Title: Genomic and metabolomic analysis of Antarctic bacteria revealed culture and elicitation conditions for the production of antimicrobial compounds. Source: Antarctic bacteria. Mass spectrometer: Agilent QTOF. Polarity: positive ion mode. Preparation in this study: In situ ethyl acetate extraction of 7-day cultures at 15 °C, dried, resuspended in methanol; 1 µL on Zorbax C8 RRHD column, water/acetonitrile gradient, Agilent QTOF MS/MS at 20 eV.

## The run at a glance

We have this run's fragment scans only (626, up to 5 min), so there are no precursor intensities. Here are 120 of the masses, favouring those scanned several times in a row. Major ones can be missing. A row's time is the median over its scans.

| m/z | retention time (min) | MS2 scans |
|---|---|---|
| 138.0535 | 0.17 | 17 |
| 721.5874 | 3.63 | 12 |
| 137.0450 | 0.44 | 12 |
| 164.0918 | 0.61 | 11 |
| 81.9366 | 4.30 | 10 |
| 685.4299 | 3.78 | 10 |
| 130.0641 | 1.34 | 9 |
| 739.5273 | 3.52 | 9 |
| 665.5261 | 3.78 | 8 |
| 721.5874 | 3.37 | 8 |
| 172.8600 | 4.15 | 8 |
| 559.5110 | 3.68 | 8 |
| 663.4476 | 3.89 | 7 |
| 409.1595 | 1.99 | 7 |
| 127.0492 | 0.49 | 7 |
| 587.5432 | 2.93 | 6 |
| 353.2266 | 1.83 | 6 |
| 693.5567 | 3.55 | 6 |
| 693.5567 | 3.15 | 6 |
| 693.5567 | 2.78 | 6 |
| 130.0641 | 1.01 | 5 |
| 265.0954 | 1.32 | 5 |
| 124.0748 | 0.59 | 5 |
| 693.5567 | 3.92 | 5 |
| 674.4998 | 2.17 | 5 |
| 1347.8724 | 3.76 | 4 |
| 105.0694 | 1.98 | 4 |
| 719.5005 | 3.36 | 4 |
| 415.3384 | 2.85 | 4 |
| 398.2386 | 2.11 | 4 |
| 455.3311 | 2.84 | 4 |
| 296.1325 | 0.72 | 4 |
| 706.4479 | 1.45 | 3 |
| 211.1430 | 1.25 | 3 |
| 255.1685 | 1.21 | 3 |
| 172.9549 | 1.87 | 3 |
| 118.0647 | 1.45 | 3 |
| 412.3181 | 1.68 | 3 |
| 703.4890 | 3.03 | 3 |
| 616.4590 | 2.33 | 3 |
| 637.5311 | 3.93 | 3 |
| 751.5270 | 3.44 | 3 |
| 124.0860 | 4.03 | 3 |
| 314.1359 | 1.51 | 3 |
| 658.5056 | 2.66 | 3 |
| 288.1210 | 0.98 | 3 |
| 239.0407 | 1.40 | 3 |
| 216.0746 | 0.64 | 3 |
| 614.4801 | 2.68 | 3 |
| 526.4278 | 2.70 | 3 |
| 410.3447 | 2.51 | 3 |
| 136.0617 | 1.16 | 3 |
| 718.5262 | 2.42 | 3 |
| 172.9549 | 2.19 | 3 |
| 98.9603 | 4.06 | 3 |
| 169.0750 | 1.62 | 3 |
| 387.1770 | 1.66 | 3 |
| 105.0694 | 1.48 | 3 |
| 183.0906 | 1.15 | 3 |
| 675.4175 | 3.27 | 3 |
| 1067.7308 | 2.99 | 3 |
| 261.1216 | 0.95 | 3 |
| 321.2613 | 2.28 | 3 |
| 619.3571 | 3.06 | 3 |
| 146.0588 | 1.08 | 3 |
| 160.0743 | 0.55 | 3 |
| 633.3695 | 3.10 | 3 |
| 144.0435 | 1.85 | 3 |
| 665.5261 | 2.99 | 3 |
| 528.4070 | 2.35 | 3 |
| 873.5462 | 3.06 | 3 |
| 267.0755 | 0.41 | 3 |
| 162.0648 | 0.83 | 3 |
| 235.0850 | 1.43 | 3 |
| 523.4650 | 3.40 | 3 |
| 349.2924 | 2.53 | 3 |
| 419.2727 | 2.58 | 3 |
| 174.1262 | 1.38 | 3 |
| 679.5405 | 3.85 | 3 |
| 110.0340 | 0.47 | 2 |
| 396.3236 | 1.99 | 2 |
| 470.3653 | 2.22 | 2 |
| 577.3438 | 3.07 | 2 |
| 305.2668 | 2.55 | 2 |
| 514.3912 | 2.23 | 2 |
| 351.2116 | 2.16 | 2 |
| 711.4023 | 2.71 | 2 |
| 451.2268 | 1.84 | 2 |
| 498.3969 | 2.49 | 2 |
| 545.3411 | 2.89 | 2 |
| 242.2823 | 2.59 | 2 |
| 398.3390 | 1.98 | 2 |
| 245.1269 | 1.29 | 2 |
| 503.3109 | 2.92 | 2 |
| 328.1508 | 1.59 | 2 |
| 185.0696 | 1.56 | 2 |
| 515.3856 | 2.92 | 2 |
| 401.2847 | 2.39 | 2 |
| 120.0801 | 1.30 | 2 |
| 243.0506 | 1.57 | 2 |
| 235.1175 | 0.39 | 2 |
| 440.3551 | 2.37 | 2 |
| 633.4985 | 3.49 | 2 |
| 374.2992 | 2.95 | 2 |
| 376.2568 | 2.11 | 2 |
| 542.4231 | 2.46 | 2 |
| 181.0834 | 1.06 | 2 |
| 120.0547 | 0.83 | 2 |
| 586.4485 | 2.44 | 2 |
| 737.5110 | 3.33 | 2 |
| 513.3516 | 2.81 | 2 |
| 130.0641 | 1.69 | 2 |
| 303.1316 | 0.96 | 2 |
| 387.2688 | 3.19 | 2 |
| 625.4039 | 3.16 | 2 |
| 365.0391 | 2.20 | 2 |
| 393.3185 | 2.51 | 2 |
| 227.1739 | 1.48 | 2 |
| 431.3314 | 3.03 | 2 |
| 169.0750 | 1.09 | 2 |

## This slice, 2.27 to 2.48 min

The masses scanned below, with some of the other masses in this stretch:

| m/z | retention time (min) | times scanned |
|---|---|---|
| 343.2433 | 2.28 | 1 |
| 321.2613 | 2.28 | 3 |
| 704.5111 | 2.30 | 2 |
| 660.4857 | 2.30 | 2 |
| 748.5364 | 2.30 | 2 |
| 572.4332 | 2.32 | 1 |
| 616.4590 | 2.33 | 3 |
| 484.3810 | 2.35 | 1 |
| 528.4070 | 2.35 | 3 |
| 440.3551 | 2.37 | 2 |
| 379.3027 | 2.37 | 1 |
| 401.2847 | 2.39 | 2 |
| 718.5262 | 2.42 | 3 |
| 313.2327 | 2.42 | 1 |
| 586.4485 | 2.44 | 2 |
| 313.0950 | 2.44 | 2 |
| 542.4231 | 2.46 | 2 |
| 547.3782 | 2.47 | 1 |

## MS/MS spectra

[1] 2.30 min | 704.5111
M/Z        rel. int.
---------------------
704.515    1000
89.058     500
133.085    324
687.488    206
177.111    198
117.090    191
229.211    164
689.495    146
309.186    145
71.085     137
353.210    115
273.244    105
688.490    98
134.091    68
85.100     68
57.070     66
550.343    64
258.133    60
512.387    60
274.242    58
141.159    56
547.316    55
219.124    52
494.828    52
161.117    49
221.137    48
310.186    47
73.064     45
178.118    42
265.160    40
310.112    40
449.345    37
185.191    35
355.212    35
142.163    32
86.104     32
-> Ion formula probably C34H74NO13+. Class: Organooxygen compounds.
Fragment ions:
  m/z 57.070 C4H9+
  m/z 71.085 C5H11+
  m/z 73.064 C4H9O+
  m/z 85.100 C6H13+
  m/z 89.058 C4H9O2+
  m/z 117.090 C6H13O2+
  m/z 133.085 C6H13O3+
  m/z 161.117 C8H17O3+
  m/z 177.111 C8H17O4+
  m/z 185.191 C12H25O+
  m/z 219.124 C10H19O5+
  m/z 221.137 C10H21O5+
  m/z 258.133 C12H20NO5+
  m/z 265.160 C19H21O+
  m/z 309.186 C21H25O2+
  m/z 310.112 C11H20NO9+
  m/z 310.186 C13H28NO7+
  m/z 353.210 C23H29O3+
  m/z 687.488 C34H71O13+ loss of NH3
  m/z 704.515 precursor

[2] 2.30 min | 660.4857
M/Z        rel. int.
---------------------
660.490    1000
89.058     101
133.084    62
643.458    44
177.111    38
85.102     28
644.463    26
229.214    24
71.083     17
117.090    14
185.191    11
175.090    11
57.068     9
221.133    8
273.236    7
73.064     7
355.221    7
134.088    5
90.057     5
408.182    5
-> Likely formula C32H66O12 ([M+NH4]+, ion C32H70NO12+). Class: Organooxygen compounds.
Fragment ions:
  m/z 73.064 C4H9O+
  m/z 85.102 C6H13+
  m/z 89.058 C4H9O2+
  m/z 117.090 C6H13O2+
  m/z 133.084 C6H13O3+
  m/z 177.111 C8H17O4+
  m/z 185.191 C12H25O+
  m/z 221.133 C17H17+
  m/z 229.214 C14H29O2+
  m/z 643.458 C32H67O12+ loss of NH3
  m/z 660.490 precursor
Chance of each structure for C32H66O12 [M+NH4]+:
  44% CCCCCCCCCCOCCOCCOCCOCCOCCOCCOCCOCCOCCOCCOCCO
  56% none of these

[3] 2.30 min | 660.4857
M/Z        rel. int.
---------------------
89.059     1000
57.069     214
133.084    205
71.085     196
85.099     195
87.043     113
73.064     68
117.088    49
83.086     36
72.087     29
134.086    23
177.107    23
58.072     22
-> [M+NH4]+ of C32H66O12; a weak lead is CCCCCCCCCCOCCOCCOCCOCCOCCOCCOCCOCCOCCOCCOCCO or something close to it. Class: Organooxygen compounds.
Fragment ions:
  m/z 57.069 C4H9+
  m/z 71.085 C5H11+
  m/z 73.064 C4H9O+
  m/z 87.043 C4H7O2+
  m/z 89.059 C4H9O2+
  m/z 133.084 C6H13O3+

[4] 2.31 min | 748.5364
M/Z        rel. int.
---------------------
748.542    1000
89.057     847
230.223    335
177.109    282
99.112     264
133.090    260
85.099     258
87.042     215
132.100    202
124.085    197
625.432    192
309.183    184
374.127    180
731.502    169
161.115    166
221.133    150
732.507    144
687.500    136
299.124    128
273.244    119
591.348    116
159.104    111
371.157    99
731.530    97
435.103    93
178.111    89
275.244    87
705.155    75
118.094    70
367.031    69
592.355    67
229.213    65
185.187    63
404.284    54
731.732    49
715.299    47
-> Ion formula probably C36H78NO14+. A better scan would help confirm this.

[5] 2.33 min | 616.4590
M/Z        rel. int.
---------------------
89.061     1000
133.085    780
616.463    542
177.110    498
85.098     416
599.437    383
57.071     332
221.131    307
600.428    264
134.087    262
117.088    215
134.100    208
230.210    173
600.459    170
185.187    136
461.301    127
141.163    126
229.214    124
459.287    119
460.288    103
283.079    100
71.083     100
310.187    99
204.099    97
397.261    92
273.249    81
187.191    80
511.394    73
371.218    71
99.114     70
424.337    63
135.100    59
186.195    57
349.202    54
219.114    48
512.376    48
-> The ion is C30H66NO11+. Class: Organooxygen compounds.
Fragment ions:
  m/z 57.071 C4H9+
  m/z 89.061 C4H9O2+
  m/z 133.085 C6H13O3+
  m/z 135.100 C6H15O3+
  m/z 141.163 C10H21+
  m/z 177.110 C8H17O4+
  m/z 219.114 C17H15+
  m/z 221.131 C17H17+
  m/z 229.214 C14H29O2+
  m/z 230.210 C13H28NO2+
  m/z 310.187 C13H28NO7+
  m/z 512.376 C25H54NO9+ loss of C5H12O2
  m/z 599.437 C30H63O11+ loss of NH3
  m/z 600.428 C29H62NO11+ loss of CH4
  m/z 616.463 precursor

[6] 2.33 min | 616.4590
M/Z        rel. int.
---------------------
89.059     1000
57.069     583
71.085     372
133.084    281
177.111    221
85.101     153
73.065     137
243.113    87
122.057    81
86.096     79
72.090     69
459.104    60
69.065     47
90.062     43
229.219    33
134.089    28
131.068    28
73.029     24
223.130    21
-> Likely formula C30H62O11 ([M+NH4]+, ion C30H66NO11+). Class: Organooxygen compounds.
Fragment ions:
  m/z 57.069 C4H9+
  m/z 71.085 C5H11+
  m/z 73.065 C4H9O+
  m/z 85.101 C6H13+
  m/z 89.059 C4H9O2+
  m/z 133.084 C6H13O3+
  m/z 177.111 C8H17O4+
Chance of each structure for C30H62O11 [M+NH4]+:
  46% CCCCCCCCCCOCCOCCOCCOCCOCCOCCOCCOCCOCCOCCO
  54% none of these

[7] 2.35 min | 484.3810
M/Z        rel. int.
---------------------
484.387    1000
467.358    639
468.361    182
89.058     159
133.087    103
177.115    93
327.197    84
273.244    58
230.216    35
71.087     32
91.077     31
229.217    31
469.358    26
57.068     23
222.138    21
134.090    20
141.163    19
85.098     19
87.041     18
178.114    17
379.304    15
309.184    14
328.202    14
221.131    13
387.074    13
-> [M+NH4]+ of C24H50O8; a weak lead is CCCCCCCCCCOCCOCCOCCOCCOCCOCCOCCO or something close to it. Class: Organooxygen compounds.
Fragment ions:
  m/z 89.058 C4H9O2+
  m/z 91.077 C4H11O2+
  m/z 133.087 C6H13O3+
  m/z 229.217 C14H29O2+
  m/z 467.358 C24H51O8+ loss of NH3
  m/z 484.387 precursor

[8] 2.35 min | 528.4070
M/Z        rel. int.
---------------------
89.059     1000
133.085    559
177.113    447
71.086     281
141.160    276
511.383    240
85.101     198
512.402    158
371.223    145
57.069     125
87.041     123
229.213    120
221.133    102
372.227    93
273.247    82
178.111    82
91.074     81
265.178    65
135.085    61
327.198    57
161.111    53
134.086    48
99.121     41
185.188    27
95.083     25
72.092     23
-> [M+NH4]+ of C26H54O9; a weak lead is CCCCCCCCCCOCCOCCOCCOCCOCCOCCOCCOCCO or something close to it. Class: Organooxygen compounds.
Fragment ions:
  m/z 57.069 C4H9+
  m/z 71.086 C5H11+
  m/z 85.101 C6H13+
  m/z 89.059 C4H9O2+
  m/z 91.074 C4H11O2+
  m/z 133.085 C6H13O3+
  m/z 177.113 C8H17O4+
  m/z 221.133 C17H17+
  m/z 229.213 C14H29O2+
  m/z 265.178 C16H25O3+
  m/z 327.198 C14H31O8+
  m/z 371.223 C16H35O9+ loss of C10H23N
  m/z 511.383 C26H55O9+ loss of NH3

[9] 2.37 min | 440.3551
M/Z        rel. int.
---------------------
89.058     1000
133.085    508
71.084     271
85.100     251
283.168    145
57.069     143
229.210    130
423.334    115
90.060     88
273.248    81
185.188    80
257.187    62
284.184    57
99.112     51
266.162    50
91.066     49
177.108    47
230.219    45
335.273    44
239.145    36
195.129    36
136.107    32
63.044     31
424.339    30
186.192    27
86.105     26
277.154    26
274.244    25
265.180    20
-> [M+NH4]+ of C22H46O7; a weak lead is CCCCCCCCCCOCCOCCOCCOCCOCCOCCO or something close to it. Class: Organooxygen compounds.
Fragment ions:
  m/z 57.069 C4H9+
  m/z 71.084 C5H11+
  m/z 85.100 C6H13+
  m/z 89.058 C4H9O2+
  m/z 133.085 C6H13O3+
  m/z 185.188 C12H25O+
  m/z 423.334 C22H47O7+ loss of NH3

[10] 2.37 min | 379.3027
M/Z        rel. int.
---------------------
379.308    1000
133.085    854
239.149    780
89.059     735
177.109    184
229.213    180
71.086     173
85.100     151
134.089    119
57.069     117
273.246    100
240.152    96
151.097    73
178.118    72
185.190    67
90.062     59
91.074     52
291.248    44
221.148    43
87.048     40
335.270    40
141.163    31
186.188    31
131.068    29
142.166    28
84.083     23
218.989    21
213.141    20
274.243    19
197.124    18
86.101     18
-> Likely formula C20H42O6 ([M+H]+, ion C20H43O6+).
Fragment ions:
  m/z 57.069 C4H9+
  m/z 71.086 C5H11+
  m/z 85.100 C6H13+
  m/z 89.059 C4H9O2+
  m/z 91.074 C4H11O2+
  m/z 133.085 C6H13O3+
  m/z 151.097 C6H15O4+
  m/z 185.190 C12H25O+ loss of C8H18O5
  m/z 229.213 C14H29O2+ loss of C6H14O4
  m/z 239.149 C10H23O6+ loss of C10H20
  m/z 379.308 precursor

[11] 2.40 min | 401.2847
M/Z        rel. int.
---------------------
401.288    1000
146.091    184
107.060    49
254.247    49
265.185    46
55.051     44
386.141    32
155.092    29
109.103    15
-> Elutes with scan 10, and together they fit one molecule, C20H42O6, as [M+H]+ there and [M+Na]+ here. That would make the ion C20H42NaO6+.

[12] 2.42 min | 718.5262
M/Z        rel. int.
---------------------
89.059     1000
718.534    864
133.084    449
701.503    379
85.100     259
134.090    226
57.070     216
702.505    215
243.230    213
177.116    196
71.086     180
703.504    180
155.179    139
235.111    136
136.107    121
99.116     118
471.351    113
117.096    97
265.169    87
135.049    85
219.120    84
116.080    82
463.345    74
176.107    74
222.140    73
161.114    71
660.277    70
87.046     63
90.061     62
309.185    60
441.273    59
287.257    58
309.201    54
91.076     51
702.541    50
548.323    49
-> [M+NH4]+ of C35H72O13; a weak lead is CCCCCCCCCCCOCCOCCOCCOCCOCCOCCOCCOCCOCCOCCOCCOCCO or something close to it. Class: Organooxygen compounds.
Fragment ions:
  m/z 57.070 C4H9+
  m/z 71.086 C5H11+
  m/z 85.100 C6H13+
  m/z 89.059 C4H9O2+
  m/z 91.076 C4H11O2+
  m/z 99.116 C7H15+
  m/z 155.179 C11H23+
  m/z 176.107 C11H14NO+
  m/z 219.120 C10H19O5+
  m/z 235.111 C17H15O+
  m/z 243.230 C15H31O2+
  m/z 287.257 C17H35O3+
  m/z 309.185 C21H25O2+
  m/z 548.323 C23H50NO13+ loss of C12H26
  m/z 701.503 C35H73O13+ loss of NH3
  m/z 718.534 precursor
Chance of each structure for C35H72O13 [M+NH4]+:
  43% CCCCCCCCCCCOCCOCCOCCOCCOCCOCCOCCOCCOCCOCCOCCOCCO
  57% none of these

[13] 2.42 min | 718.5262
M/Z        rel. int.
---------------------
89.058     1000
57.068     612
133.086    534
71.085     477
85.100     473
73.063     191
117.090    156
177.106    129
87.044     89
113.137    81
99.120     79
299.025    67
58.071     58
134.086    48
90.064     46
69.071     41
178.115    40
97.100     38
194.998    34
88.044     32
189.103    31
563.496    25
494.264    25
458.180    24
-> Likely formula C35H72O13 ([M+NH4]+, ion C35H76NO13+). Class: Organooxygen compounds.
Fragment ions:
  m/z 57.068 C4H9+
  m/z 69.071 C5H9+
  m/z 71.085 C5H11+
  m/z 73.063 C4H9O+
  m/z 85.100 C6H13+
  m/z 87.044 C4H7O2+
  m/z 89.058 C4H9O2+
  m/z 117.090 C6H13O2+
  m/z 133.086 C6H13O3+
Chance of each structure for C35H72O13 [M+NH4]+:
  48% CCCCCCCCCCCOCCOCCOCCOCCOCCOCCOCCOCCOCCOCCOCCOCCO
  52% none of these

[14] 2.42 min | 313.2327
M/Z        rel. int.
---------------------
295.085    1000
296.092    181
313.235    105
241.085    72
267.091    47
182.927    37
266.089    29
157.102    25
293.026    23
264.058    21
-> The ion is C16H34NaO4+. Another ion of the same compound would help confirm this.

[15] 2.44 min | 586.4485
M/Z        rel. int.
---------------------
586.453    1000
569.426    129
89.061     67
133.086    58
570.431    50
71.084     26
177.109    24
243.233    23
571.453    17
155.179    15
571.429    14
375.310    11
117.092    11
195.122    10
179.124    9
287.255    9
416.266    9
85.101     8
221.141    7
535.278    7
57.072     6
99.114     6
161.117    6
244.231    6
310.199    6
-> [M+NH4]+ of C29H60O10; a weak lead is CCCCCCCCCCCOCCOCCOCCOCCOCCOCCOCCOCCOCCO or something close to it.
Fragment ions:
  m/z 71.084 C5H11+
  m/z 85.101 C6H13+
  m/z 89.061 C4H9O2+
  m/z 133.086 C6H13O3+
  m/z 155.179 C11H23+
  m/z 161.117 C8H17O3+
  m/z 195.122 C8H19O5+
  m/z 243.233 C15H31O2+
  m/z 287.255 C17H35O3+
  m/z 310.199 C17H28NO4+
  m/z 569.426 C29H61O10+ loss of NH3
  m/z 586.453 precursor
Chance of each structure for C29H60O10 [M+NH4]+:
  43% CCCCCCCCCCCOCCOCCOCCOCCOCCOCCOCCOCCOCCO
  3% CC(C)CCCCCCCCOCCOCCOCCOCCOCCOCCOCCOCCOCCO (in silico)
  54% none of these

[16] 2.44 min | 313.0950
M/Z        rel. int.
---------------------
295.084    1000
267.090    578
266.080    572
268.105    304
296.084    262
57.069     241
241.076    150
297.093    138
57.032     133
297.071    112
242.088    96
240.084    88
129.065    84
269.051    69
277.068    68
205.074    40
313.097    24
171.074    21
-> Ion formula probably C20H13N2O2+.

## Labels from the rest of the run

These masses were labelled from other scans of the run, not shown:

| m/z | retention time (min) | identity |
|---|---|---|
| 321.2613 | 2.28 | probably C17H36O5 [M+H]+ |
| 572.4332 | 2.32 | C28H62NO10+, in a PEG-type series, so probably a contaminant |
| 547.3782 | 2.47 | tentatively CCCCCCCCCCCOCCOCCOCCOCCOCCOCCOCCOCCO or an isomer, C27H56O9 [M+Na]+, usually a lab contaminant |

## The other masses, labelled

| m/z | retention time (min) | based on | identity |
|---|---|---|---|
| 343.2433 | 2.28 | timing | probably [M+Na]+ of the molecule that gives 321.2613 (C17H36O5) |
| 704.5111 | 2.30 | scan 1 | tentatively C34H74NO13+, in a PEG-type series, so probably a contaminant |
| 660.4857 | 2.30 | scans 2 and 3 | tentatively CCCCCCCCCCOCCOCCOCCOCCOCCOCCOCCOCCOCCOCCOCCO or an isomer, C32H66O12 [M+NH4]+, usually a lab contaminant |
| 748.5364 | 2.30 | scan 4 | tentatively C36H78NO14+, in a PEG-type series, so probably a contaminant |
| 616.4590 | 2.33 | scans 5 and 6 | probably C30H62O11 [M+NH4]+, in a PEG-type series, so probably a contaminant |
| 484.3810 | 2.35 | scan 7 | tentatively CCCCCCCCCCOCCOCCOCCOCCOCCOCCOCCO or an isomer, C24H50O8 [M+NH4]+, usually a lab contaminant |
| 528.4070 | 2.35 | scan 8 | tentatively CCCCCCCCCCOCCOCCOCCOCCOCCOCCOCCOCCO or an isomer, C26H54O9 [M+NH4]+, usually a lab contaminant |
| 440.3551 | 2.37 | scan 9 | tentatively CCCCCCCCCCOCCOCCOCCOCCOCCOCCO or an isomer, C22H46O7 [M+NH4]+, usually a lab contaminant |
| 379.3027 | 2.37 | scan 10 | probably C20H42O6 [M+H]+ |
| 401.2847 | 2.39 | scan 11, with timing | probably [M+Na]+ of the molecule that gives 379.3027 (C20H42O6) |
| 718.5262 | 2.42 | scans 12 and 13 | tentatively CCCCCCCCCCCOCCOCCOCCOCCOCCOCCOCCOCCOCCOCCOCCOCCO or an isomer, C35H72O13 [M+NH4]+, usually a lab contaminant |
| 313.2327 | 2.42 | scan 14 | probably C16H34NaO4+ |
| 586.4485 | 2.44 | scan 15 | tentatively CCCCCCCCCCCOCCOCCOCCOCCOCCOCCOCCOCCOCCO or an isomer, C29H60O10 [M+NH4]+, usually a lab contaminant |
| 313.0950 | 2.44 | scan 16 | tentatively C20H13N2O2+ |
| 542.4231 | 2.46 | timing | probably [M+NH4]+ of the molecule that gives 547.3782 (tentatively CCCCCCCCCCCOCCOCCOCCOCCOCCOCCOCCOCCO or an isomer), usually a lab contaminant |

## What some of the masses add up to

- At 2.28 min, 2 masses probably come from one molecule, C17H36O5: 321.2613 [M+H]+ and 343.2433 [M+Na]+.
- At 2.37 min, 2 masses probably come from one molecule, C20H42O6: 379.3027 [M+H]+ and 401.2847 [M+Na]+.
- At 2.47 min, 2 masses probably come from one molecule, tentatively CCCCCCCCCCCOCCOCCOCCOCCOCCOCCOCCOCCO or an isomer (C27H56O9), usually a lab contaminant: 547.3782 [M+Na]+ and 542.4231 [M+NH4]+.